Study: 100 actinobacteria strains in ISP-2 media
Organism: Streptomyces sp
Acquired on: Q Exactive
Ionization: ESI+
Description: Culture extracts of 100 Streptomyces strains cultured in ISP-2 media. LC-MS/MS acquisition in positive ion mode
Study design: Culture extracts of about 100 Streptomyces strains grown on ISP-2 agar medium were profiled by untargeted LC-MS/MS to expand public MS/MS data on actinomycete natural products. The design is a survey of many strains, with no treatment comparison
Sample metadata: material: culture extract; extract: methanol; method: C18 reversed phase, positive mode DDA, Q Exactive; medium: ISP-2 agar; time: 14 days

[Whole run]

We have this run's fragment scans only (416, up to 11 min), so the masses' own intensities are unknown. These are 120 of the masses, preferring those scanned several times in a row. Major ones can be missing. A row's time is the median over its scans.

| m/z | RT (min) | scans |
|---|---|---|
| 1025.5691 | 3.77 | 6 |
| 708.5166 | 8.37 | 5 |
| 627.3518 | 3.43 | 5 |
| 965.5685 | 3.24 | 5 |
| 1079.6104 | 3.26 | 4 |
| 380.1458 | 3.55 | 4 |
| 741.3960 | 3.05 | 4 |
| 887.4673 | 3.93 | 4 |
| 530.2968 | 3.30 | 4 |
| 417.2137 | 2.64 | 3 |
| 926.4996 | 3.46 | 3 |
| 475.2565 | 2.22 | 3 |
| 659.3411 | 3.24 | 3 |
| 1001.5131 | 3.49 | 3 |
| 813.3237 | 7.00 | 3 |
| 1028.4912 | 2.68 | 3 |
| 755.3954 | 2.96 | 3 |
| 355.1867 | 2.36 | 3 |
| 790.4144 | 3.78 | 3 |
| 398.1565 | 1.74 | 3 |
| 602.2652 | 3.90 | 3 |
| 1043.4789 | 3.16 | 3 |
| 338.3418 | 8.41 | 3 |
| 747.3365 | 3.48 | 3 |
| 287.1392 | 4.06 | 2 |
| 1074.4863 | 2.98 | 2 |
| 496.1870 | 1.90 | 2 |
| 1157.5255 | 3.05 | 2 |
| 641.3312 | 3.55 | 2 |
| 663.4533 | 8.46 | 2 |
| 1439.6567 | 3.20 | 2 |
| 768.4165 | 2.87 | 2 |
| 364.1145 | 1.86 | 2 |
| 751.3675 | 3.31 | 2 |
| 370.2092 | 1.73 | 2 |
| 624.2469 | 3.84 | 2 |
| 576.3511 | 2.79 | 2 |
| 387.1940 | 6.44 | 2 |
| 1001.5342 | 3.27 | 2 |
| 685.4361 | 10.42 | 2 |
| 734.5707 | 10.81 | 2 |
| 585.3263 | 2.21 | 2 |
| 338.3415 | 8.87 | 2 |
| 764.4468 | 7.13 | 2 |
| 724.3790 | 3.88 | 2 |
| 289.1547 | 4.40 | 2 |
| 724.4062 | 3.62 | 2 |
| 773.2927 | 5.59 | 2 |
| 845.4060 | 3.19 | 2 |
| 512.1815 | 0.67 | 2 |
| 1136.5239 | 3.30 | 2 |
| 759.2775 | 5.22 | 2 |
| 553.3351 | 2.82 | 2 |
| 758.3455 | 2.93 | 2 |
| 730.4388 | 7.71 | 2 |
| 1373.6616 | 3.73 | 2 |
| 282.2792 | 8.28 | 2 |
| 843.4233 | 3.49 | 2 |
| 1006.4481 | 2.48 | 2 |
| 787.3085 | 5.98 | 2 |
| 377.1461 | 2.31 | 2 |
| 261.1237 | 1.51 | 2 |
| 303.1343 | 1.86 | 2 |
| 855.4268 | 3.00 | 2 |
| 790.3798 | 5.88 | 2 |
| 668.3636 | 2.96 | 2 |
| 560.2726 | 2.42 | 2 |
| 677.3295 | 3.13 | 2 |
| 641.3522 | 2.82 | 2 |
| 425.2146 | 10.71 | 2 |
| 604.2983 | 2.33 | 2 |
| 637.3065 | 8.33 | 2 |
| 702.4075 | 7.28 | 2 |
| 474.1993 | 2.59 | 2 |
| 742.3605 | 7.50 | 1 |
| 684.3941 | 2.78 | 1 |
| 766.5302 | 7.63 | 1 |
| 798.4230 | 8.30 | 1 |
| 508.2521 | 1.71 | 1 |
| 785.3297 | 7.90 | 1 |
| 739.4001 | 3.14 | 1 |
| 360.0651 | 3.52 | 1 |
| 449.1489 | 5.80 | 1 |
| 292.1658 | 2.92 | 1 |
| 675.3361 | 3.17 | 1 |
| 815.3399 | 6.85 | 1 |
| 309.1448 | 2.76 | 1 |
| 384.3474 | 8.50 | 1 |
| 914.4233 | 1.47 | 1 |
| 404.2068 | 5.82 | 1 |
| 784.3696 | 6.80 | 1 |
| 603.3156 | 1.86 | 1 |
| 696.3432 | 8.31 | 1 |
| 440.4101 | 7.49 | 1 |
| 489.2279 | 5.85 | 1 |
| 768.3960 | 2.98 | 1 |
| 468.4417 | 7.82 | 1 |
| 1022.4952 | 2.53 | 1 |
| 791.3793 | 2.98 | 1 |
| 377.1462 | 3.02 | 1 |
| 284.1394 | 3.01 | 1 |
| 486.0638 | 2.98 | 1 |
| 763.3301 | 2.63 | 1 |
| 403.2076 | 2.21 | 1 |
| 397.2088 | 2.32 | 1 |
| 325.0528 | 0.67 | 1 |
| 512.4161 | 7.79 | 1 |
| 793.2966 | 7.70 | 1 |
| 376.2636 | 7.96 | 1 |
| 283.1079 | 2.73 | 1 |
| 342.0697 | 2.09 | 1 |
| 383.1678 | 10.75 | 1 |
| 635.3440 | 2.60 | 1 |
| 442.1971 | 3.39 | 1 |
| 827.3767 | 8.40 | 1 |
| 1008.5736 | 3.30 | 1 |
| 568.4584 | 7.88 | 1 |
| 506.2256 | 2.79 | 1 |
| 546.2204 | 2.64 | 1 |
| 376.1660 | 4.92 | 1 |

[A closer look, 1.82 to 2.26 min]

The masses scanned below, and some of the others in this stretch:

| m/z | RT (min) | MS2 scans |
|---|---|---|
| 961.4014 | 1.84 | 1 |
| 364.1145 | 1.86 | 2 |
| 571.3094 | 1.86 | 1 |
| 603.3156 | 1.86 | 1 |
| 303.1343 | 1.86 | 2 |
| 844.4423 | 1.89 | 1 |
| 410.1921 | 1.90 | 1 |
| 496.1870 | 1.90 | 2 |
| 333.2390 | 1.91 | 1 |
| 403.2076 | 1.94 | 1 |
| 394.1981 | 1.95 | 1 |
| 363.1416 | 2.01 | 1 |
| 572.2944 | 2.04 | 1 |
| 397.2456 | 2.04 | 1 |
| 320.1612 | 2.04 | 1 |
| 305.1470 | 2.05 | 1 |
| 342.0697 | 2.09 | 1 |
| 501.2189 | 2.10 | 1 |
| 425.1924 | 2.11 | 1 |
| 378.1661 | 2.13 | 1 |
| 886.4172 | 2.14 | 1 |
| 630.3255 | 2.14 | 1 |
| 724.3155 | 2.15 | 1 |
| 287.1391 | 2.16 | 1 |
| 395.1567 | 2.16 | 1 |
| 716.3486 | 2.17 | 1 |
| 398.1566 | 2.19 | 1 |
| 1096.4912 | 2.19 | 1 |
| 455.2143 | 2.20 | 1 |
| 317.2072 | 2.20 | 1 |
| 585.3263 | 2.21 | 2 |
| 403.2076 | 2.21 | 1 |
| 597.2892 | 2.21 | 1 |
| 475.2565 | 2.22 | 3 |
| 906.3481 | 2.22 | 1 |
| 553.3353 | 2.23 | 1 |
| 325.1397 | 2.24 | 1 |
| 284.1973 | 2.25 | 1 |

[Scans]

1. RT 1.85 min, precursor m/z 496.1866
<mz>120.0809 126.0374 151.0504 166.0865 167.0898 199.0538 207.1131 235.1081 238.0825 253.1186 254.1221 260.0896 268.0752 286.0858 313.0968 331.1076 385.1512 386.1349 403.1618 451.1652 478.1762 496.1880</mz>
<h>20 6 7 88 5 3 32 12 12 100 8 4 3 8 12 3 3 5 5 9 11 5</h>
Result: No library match. No confident formula. Mass differences fit H2O to 478.1762. Fragments with one fitting formula: 120.0809 C8H10N+.

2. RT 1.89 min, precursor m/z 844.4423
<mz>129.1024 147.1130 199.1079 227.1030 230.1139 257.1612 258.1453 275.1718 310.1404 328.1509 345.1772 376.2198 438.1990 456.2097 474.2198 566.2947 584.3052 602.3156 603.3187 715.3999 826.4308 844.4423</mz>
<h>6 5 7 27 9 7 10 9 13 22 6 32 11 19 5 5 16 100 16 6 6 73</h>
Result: Tentative composition C36H62N9O14+.
Peak formulas, by exact mass: 844.4423 C36H62N9O14+ (precursor); 826.4308 C36H60N9O13+ (loss of H2O); 257.1612 C11H21N4O3+; 199.1079 C9H15N2O3+; 147.1130 C6H15N2O2+; 129.1024 C6H13N2O+

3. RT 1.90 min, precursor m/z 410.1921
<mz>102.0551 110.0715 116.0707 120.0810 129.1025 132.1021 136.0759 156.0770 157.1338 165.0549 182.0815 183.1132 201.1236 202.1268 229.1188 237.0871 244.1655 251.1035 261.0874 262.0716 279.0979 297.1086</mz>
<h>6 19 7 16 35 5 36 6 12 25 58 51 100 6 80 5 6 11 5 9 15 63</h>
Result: Tentatively Ile-Asp-Tyr, CCC(C)C(N)C(=O)NC(CC(=O)O)C(=O)NC(Cc1ccc(O)cc1)C(=O)O or a related isomer (C19H27N3O7, [M+H]+). Likely class: Polypeptides.
Peak formulas, by exact mass: 297.1086 C13H17N2O6+; 279.0979 C13H15N2O5+; 262.0716 C13H12NO5+; 261.0874 C13H13N2O4+; 251.1035 C12H15N2O4+; 244.1655 C11H22N3O3+; 237.0871 C11H13N2O4+; 229.1188 C10H17N2O4+; 201.1236 C9H17N2O3+; 183.1132 C9H15N2O2+; 182.0815 C9H12NO3+; 165.0549 C9H9O3+; 157.1338 C8H17N2O+; 156.0770 C6H10N3O2+; 136.0759 C8H10NO+; 132.1021 C6H14NO2+; 129.1025 C6H13N2O+; 120.0810 C8H10N+; 116.0707 C5H10NO2+; 110.0715 C5H8N3+; 102.0551 C4H8NO2+

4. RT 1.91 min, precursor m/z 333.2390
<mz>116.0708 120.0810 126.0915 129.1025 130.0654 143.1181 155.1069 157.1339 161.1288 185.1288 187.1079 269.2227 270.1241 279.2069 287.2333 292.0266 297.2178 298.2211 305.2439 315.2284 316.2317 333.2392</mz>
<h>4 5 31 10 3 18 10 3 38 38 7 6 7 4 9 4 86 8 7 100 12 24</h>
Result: Tentative composition C16H33N2O5+.
Peak formulas, by exact mass: 333.2392 C16H33N2O5+ (precursor); 315.2284 C16H31N2O4+ (loss of H2O); 305.2439 C15H33N2O4+ (loss of CO); 297.2178 C16H29N2O3+ (loss of 2 H2O); 287.2333 C15H31N2O3+ (loss of CH2O2); 279.2069 C16H27N2O2+ (loss of 3 H2O); 269.2227 C15H29N2O2+ (loss of CH2O2 + H2O); 187.1079 C8H15N2O3+; 185.1288 C9H17N2O2+; 161.1288 C7H17N2O2+; 155.1069 C9H15O2+; 143.1181 C7H15N2O+; 129.1025 C6H13N2O+; 126.0915 C7H12NO+; 120.0810 C8H10N+; 116.0708 C5H10NO2+

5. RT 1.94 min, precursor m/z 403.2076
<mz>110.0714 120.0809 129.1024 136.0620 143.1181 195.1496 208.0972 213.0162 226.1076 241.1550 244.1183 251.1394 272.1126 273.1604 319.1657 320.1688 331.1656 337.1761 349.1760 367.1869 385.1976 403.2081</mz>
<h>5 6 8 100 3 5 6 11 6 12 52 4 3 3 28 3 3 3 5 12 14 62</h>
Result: Ion C18H31N2O8+, likely [M+H]+ of C18H30N2O8; structure open. This scan alone may not settle the call.
Peak formulas, by exact mass: 403.2081 C18H31N2O8+ (precursor); 385.1976 C18H29N2O7+ (loss of H2O); 367.1869 C18H27N2O6+ (loss of 2 H2O); 349.1760 C18H25N2O5+ (loss of 3 H2O); 319.1657 C17H23N2O4+; 244.1183 C11H18NO5+; 241.1550 C12H21N2O3+; 226.1076 C11H16NO4+; 208.0972 C11H14NO3+; 195.1496 C11H19N2O+; 129.1024 C6H13N2O+; 120.0809 C8H10N+

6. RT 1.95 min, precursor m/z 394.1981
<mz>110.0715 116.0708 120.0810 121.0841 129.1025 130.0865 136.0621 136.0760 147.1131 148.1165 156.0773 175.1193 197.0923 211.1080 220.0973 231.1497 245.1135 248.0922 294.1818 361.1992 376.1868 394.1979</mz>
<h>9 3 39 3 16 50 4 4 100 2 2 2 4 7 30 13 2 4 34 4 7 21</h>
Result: Tentatively NCCCCC(NC(=O)C(Cc1ccccc1)NC(=O)CCC(=O)O)C(=O)O or a related isomer (C19H27N3O6, [M+H]+). Likely class: Carboxylic acids and derivatives.
Peak formulas, by exact mass: 394.1979 C19H28N3O6+ (precursor); 376.1868 C19H26N3O5+ (loss of H2O); 294.1818 C15H24N3O3+; 248.0922 C13H14NO4+; 231.1497 C14H19N2O+; 220.0973 C12H14NO3+; 211.1080 C10H15N2O3+; 197.0923 C9H13N2O3+; 147.1131 C6H15N2O2+; 130.0865 C6H12NO2+; 129.1025 C6H13N2O+; 120.0810 C8H10N+; 110.0715 C5H8N3+

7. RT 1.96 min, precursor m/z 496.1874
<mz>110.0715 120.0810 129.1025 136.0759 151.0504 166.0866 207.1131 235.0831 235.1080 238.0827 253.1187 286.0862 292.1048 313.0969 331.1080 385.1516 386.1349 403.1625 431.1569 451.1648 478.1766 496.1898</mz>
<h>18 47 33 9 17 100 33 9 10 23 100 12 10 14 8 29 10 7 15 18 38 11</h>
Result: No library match. Tentative formulas, best first: C21H30N5O7S+ 0.13; C24H31N3NaO5S+ 0.11. Mass differences fit H2O to 478.1766, CH3NO to 451.1648. Fragments with one fitting formula: 136.0759 C8H10NO+, 129.1025 C6H13N2O+, 120.0810 C8H10N+.

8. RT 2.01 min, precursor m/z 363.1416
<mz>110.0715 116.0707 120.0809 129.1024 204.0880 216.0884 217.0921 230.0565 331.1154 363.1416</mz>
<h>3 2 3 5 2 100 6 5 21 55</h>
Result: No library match. No confident formula. Mass differences fit CH4O to 331.1154.

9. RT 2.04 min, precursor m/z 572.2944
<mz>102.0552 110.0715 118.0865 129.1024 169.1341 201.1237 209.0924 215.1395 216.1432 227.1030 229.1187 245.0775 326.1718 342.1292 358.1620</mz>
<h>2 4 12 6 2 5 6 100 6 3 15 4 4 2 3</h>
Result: Ion C25H42N5O10+, likely [M+H]+ of C25H41N5O10; structure open.
Peak formulas, by exact mass: 326.1718 C15H24N3O5+; 229.1187 C10H17N2O4+; 215.1395 C10H19N2O3+; 209.0924 C10H13N2O3+; 201.1237 C9H17N2O3+; 129.1024 C6H13N2O+; 118.0865 C5H12NO2+; 110.0715 C5H8N3+

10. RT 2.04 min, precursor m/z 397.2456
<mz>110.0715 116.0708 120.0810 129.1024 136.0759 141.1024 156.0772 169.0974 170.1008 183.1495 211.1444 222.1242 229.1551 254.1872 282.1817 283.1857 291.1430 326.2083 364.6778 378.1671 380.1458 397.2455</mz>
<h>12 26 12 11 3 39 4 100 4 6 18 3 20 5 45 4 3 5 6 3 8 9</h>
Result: Tentative composition C19H33N4O5+.
Peak formulas, by exact mass: 397.2455 C19H33N4O5+ (precursor); 326.2083 C16H28N3O4+ (loss of C3H5NO); 282.1817 C14H24N3O3+; 254.1872 C13H24N3O2+; 229.1551 C11H21N2O3+; 211.1444 C11H19N2O2+; 183.1495 C10H19N2O+; 169.0974 C8H13N2O2+; 141.1024 C7H13N2O+; 129.1024 C6H13N2O+; 120.0810 C8H10N+; 116.0708 C5H10NO2+; 110.0715 C5H8N3+

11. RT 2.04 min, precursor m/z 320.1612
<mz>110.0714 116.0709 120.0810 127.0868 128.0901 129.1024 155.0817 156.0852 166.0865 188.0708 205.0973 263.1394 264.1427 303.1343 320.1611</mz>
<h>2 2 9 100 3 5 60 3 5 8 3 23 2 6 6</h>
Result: [M+H]+ of C16H21N3O4; probably Gly-Pro-Phe, NCC(=O)N1CCCC1C(=O)NC(Cc1ccccc1)C(=O)O or a near isomer. Likely class: Polypeptides.
Peak formulas, by exact mass: 320.1611 C16H22N3O4+ (precursor); 303.1343 C16H19N2O4+ (loss of NH3); 263.1394 C14H19N2O3+ (loss of C2H3NO); 188.0708 C11H10NO2+; 166.0865 C9H12NO2+; 155.0817 C7H11N2O2+; 129.1024 C6H13N2O+; 127.0868 C6H11N2O+; 120.0810 C8H10N+

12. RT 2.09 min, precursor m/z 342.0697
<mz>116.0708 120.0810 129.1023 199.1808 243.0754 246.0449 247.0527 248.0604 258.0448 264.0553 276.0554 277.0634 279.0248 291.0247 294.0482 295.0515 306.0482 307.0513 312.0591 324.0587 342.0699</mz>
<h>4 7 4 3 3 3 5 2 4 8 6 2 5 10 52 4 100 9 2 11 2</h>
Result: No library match. Tentative formulas, best first: C17H10F2N3O3+ 0.45. Mass differences fit H2O to 324.0587, 2 H2O to 306.0482. Fragments with one fitting formula: 120.0810 C8H10N+.

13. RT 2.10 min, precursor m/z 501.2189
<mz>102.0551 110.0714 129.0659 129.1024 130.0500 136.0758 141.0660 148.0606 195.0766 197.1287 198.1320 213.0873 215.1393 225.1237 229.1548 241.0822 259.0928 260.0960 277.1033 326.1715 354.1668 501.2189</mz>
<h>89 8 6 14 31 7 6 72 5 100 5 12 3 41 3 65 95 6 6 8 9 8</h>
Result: Ion C21H33N4O10+, likely [M+H]+ of C21H32N4O10; structure open. Likely class: Polypeptides.
Peak formulas, by exact mass: 501.2189 C21H33N4O10+ (precursor); 354.1668 C16H24N3O6+; 326.1715 C15H24N3O5+; 277.1033 C10H17N2O7+; 259.0928 C10H15N2O6+; 241.0822 C10H13N2O5+; 225.1237 C11H17N2O3+; 213.0873 C9H13N2O4+; 197.1287 C10H17N2O2+; 195.0766 C9H11N2O3+; 148.0606 C5H10NO4+; 141.0660 C6H9N2O2+; 136.0758 C8H10NO+; 130.0500 C5H8NO3+; 129.1024 C6H13N2O+; 129.0659 C5H9N2O2+; 110.0714 C5H8N3+; 102.0551 C4H8NO2+
Structure candidates for C21H32N4O10 [M+H]+, most likely first: 8% CC(C)CC(NC(=O)C1CCC(=O)N1)C(=O)NC(CCC(=O)O)C(=O)NC(CCC(=O)O)C(=O)O (in silico); 7% CCC(C)C(NC(=O)C1CCC(=O)N1)C(=O)NC(CCC(=O)O)C(=O)NC(CCC(=O)O)C(=O)O (in silico); 85% other

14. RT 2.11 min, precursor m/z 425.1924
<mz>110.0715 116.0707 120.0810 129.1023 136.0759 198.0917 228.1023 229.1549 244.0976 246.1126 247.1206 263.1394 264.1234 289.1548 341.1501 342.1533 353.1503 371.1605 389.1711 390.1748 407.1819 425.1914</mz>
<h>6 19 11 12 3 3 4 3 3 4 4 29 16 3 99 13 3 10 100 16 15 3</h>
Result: Ion C20H29N2O8+, likely [M+H]+ of C20H28N2O8; structure open. Likely class: Carboxylic acids and derivatives.
Peak formulas, by exact mass: 425.1914 C20H29N2O8+ (precursor); 407.1819 C20H27N2O7+ (loss of H2O); 389.1711 C20H25N2O6+ (loss of 2 H2O); 371.1605 C20H23N2O5+ (loss of 3 H2O); 341.1501 C19H21N2O4+; 264.1234 C14H18NO4+; 263.1394 C14H19N2O3+; 129.1023 C6H13N2O+; 120.0810 C8H10N+; 116.0707 C5H10NO2+
Structure candidates for C20H28N2O8 [M+H]+, most likely first: 7% O=C(O)C(Cc1ccccc1)NC(=O)C1CCCN1CC(=O)C(O)C(O)C(O)CO (in silico); 6% O=C(O)C(Cc1ccccc1)NC(=O)C1CCCN1CC1(O)OC(CO)C(O)C1O (in silico); 87% other

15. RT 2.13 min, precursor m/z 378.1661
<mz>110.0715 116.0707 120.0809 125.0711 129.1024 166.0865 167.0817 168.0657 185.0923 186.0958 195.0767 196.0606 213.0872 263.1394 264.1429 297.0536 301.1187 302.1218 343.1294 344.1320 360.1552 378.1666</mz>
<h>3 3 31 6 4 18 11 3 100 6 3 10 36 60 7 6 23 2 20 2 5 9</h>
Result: Tentatively Asp-Pro-Phe, NC(CC(=O)O)C(=O)N1CCCC1C(=O)NC(Cc1ccccc1)C(=O)O or a related isomer (C18H23N3O6, [M+H]+). Likely class: Polypeptides.
Peak formulas, by exact mass: 378.1666 C18H24N3O6+ (precursor); 360.1552 C18H22N3O5+ (loss of H2O); 343.1294 C18H19N2O5+ (loss of H2O + NH3); 301.1187 C16H17N2O4+ (loss of C2H7NO2); 263.1394 C14H19N2O3+; 213.0872 C9H13N2O4+; 196.0606 C9H10NO4+; 185.0923 C8H13N2O3+; 167.0817 C8H11N2O2+; 166.0865 C9H12NO2+; 129.1024 C6H13N2O+; 125.0711 C6H9N2O+; 120.0809 C8H10N+

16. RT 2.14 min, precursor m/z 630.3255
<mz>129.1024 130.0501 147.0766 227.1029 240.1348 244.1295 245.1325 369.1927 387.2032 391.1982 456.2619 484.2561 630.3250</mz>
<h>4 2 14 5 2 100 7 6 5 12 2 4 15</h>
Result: Ion C30H44N7O8+, likely [M+H]+ of C30H43N7O8; structure open. Likely class: Polypeptides.
Peak formulas, by exact mass: 630.3250 C30H44N7O8+ (precursor); 484.2561 C25H34N5O5+; 391.1982 C19H27N4O5+; 147.0766 C5H11N2O3+
Structure candidates for C30H43N7O8 [M+H]+, most likely first: 23% NCCCCC(NC(=O)C1CCC(=O)N1)C(=O)NC(Cc1ccccc1)C(=O)N1CCCC1C(=O)NC(CCC(N)=O)C(=O)O (in silico); 77% other

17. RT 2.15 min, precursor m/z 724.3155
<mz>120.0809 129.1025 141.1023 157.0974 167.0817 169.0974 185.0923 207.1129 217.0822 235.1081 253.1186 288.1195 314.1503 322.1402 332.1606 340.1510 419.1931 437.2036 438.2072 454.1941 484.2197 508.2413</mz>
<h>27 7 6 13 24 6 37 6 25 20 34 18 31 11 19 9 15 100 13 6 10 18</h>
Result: Ion C31H46N7O13+, likely [M+H]+ of C31H45N7O13; structure open. Likely class: Polypeptides.
Peak formulas, by exact mass: 314.1503 C17H20N3O3+; 235.1081 C12H15N2O3+; 207.1129 C11H15N2O2+; 185.0923 C8H13N2O3+; 169.0974 C8H13N2O2+; 167.0817 C8H11N2O2+; 157.0974 C7H13N2O2+; 141.1023 C7H13N2O+; 129.1025 C6H13N2O+; 120.0809 C8H10N+
Structure candidates for C31H45N7O13 [M+H]+, most likely first: 16% CC(NC(=O)C(CCC(=O)O)NC(=O)C(N)CO)C(=O)N1CCCC1C(=O)NC(CO)C(=O)NC(Cc1ccccc1)C(=O)NC(CO)C(=O)O (in silico); 4% CC(NC(=O)C(CO)NC(=O)C(N)CCC(=O)O)C(=O)N1CCCC1C(=O)NC(CO)C(=O)NC(Cc1ccccc1)C(=O)NC(CO)C(=O)O (in silico); 80% other

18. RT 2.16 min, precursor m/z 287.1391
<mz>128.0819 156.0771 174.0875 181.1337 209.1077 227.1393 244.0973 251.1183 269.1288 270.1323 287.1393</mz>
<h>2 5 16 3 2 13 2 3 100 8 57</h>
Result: Tentative composition C16H19N2O3+.
Peak formulas, by exact mass: 287.1393 C16H19N2O3+ (precursor); 269.1288 C16H17N2O2+ (loss of H2O)
Structure candidates for C16H18N2O3 [M+H]+, most likely first: 12% OCC(O)C(O)CCc1nccc2c1[nH]c1ccccc12 (in silico); 5% Epiisopiloturine, Cn1cnc(CC2COC(=O)C2C(O)c2ccccc2)c1; 4% Pilosine, Cn1cncc1CC1COC(=O)C1C(O)c1ccccc1; 79% other

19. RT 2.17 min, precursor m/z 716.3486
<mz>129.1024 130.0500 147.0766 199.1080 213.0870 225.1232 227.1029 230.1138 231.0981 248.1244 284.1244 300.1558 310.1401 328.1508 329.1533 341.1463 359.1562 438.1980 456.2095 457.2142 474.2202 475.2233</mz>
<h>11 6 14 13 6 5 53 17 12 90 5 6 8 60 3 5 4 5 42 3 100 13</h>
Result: Tentative composition C30H50N7O13+.
Peak formulas, by exact mass: 341.1463 C14H21N4O6+; 225.1232 C11H17N2O3+; 213.0870 C9H13N2O4+; 199.1080 C9H15N2O3+; 147.0766 C5H11N2O3+; 130.0500 C5H8NO3+; 129.1024 C6H13N2O+

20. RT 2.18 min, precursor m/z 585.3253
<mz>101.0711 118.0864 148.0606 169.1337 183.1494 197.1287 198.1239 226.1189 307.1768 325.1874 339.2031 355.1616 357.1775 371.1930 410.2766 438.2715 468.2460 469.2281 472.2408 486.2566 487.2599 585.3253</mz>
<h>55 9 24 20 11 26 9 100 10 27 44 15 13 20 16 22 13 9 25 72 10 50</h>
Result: Tentatively CC(C)CC(NC(=O)C(CCC(N)=O)NC(=O)C1CCCN1C(=O)C(N)C(C)C)C(=O)NC(CCC(=O)O)C(=O)O or a related isomer (C26H44N6O9, [M+H]+). Likely class: Polypeptides.
Peak formulas, by exact mass: 585.3253 C26H45N6O9+ (precursor); 486.2566 C21H36N5O8+ (loss of C5H9NO); 472.2408 C20H34N5O8+; 469.2281 C21H33N4O8+; 468.2460 C21H34N5O7+; 371.1930 C16H27N4O6+; 357.1775 C15H25N4O6+; 355.1616 C15H23N4O6+; 226.1189 C10H16N3O3+; 198.1239 C9H16N3O2+; 197.1287 C10H17N2O2+; 183.1494 C10H19N2O+; 169.1337 C9H17N2O+; 148.0606 C5H10NO4+; 118.0864 C5H12NO2+; 101.0711 C4H9N2O+
Structure candidates for C26H44N6O9 [M+H]+, most likely first: 22% CC(C)CC(NC(=O)C(CCC(N)=O)NC(=O)C1CCCN1C(=O)C(N)C(C)C)C(=O)NC(CCC(=O)O)C(=O)O; 4% CCC(C)C(NC(=O)C(CCC(N)=O)NC(=O)C1CCCN1C(=O)C(N)C(C)C)C(=O)NC(CCC(=O)O)C(=O)O (in silico); 74% other

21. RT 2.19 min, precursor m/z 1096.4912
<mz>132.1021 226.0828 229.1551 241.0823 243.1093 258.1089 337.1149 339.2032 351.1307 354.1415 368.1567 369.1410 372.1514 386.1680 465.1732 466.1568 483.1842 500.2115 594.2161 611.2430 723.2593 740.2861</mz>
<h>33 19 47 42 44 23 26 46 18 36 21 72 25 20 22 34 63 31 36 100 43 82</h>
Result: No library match. No confident formula. Fragments with one fitting formula: 132.1021 C6H14NO2+.

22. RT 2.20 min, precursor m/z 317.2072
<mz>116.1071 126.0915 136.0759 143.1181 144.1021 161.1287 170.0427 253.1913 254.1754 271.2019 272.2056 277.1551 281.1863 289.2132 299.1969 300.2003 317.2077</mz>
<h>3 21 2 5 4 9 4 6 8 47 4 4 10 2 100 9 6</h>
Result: Ion C15H29N2O5+, likely [M+H]+ of C15H28N2O5; structure open.
Peak formulas, by exact mass: 317.2077 C15H29N2O5+ (precursor); 299.1969 C15H27N2O4+ (loss of H2O); 281.1863 C15H25N2O3+ (loss of 2 H2O); 271.2019 C14H27N2O3+ (loss of CH2O2); 254.1754 C14H24NO3+ (loss of CH5NO2); 253.1913 C14H25N2O2+ (loss of CH2O2 + H2O); 161.1287 C7H17N2O2+; 143.1181 C7H15N2O+; 126.0915 C7H12NO+

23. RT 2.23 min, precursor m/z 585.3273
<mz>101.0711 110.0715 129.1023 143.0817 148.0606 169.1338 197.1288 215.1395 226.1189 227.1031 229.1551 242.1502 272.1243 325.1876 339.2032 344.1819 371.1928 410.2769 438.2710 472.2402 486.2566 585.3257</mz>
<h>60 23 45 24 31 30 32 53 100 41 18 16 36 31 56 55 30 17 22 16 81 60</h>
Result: Tentatively CC(C)CC(NC(=O)C(CCC(N)=O)NC(=O)C1CCCN1C(=O)C(N)C(C)C)C(=O)NC(CCC(=O)O)C(=O)O or a related isomer (C26H44N6O9, [M+H]+). Likely class: Polypeptides.
Peak formulas, by exact mass: 585.3257 C26H45N6O9+ (precursor); 486.2566 C21H36N5O8+ (loss of C5H9NO); 472.2402 C20H34N5O8+; 371.1928 C16H27N4O6+; 344.1819 C15H26N3O6+; 325.1876 C15H25N4O4+; 272.1243 C11H18N3O5+; 242.1502 C11H20N3O3+; 229.1551 C11H21N2O3+; 226.1189 C10H16N3O3+; 215.1395 C10H19N2O3+; 197.1288 C10H17N2O2+; 169.1338 C9H17N2O+; 148.0606 C5H10NO4+; 143.0817 C6H11N2O2+; 129.1023 C6H13N2O+; 110.0715 C5H8N3+; 101.0711 C4H9N2O+
Structure candidates for C26H44N6O9 [M+H]+, most likely first: 21% CC(C)CC(NC(=O)C(CCC(N)=O)NC(=O)C1CCCN1C(=O)C(N)C(C)C)C(=O)NC(CCC(=O)O)C(=O)O; 4% CCC(C)C(NC(=O)C(CCC(N)=O)NC(=O)C1CCCN1C(=O)C(N)C(C)C)C(=O)NC(CCC(=O)O)C(=O)O (in silico); 75% other

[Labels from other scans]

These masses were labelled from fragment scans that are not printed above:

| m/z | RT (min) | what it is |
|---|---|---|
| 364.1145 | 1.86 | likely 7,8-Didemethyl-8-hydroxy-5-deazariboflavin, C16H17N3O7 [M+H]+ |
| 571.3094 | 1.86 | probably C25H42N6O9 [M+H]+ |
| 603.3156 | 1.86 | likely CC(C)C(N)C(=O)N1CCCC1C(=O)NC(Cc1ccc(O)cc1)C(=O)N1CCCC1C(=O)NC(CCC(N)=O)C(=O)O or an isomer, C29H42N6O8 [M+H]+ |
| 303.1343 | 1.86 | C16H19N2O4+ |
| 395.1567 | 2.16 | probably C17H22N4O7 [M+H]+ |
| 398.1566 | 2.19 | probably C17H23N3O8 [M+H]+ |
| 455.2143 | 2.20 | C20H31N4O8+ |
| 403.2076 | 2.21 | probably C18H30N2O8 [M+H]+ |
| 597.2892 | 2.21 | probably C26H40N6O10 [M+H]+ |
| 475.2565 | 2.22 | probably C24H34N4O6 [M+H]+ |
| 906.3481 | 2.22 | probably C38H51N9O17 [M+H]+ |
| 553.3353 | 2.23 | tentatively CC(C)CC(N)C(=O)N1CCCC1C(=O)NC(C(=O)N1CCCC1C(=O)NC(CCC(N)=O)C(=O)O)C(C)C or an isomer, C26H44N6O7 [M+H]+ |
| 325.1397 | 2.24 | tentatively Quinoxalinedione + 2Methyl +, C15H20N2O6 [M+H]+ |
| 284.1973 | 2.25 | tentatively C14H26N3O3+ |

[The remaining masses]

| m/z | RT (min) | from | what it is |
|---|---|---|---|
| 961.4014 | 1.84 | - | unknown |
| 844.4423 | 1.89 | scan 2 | tentatively C36H62N9O14+ |
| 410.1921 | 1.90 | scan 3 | tentatively Ile-Asp-Tyr or an isomer, C19H27N3O7 [M+H]+ |
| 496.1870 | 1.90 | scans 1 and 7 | unknown |
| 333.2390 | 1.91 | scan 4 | tentatively C16H33N2O5+ |
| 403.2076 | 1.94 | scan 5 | probably C18H30N2O8 [M+H]+ |
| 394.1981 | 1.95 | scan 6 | tentatively NCCCCC(NC(=O)C(Cc1ccccc1)NC(=O)CCC(=O)O)C(=O)O or an isomer, C19H27N3O6 [M+H]+ |
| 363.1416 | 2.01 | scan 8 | unknown |
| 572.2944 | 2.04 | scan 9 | probably C25H41N5O10 [M+H]+ |
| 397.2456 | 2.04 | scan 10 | tentatively C19H33N4O5+ |
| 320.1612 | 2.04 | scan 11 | likely Gly-Pro-Phe or an isomer, C16H21N3O4 [M+H]+ |
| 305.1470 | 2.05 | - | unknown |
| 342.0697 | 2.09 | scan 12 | unknown |
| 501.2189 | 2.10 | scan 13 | probably C21H32N4O10 [M+H]+ |
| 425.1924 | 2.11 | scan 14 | probably C20H28N2O8 [M+H]+ |
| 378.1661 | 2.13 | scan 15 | tentatively Asp-Pro-Phe or an isomer, C18H23N3O6 [M+H]+ |
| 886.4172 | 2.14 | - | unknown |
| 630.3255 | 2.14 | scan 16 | probably C30H43N7O8 [M+H]+ |
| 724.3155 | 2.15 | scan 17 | probably C31H45N7O13 [M+H]+ |
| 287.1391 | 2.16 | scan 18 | tentatively C16H19N2O3+ |
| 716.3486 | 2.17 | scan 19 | tentatively C30H50N7O13+ |
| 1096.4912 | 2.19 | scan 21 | unknown |
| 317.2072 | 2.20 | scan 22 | probably C15H28N2O5 [M+H]+ |
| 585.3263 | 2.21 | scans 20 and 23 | tentatively CC(C)CC(NC(=O)C(CCC(N)=O)NC(=O)C1CCCN1C(=O)C(N)C(C)C)C(=O)NC(CCC(=O)O)C(=O)O or an isomer, C26H44N6O9 [M+H]+ |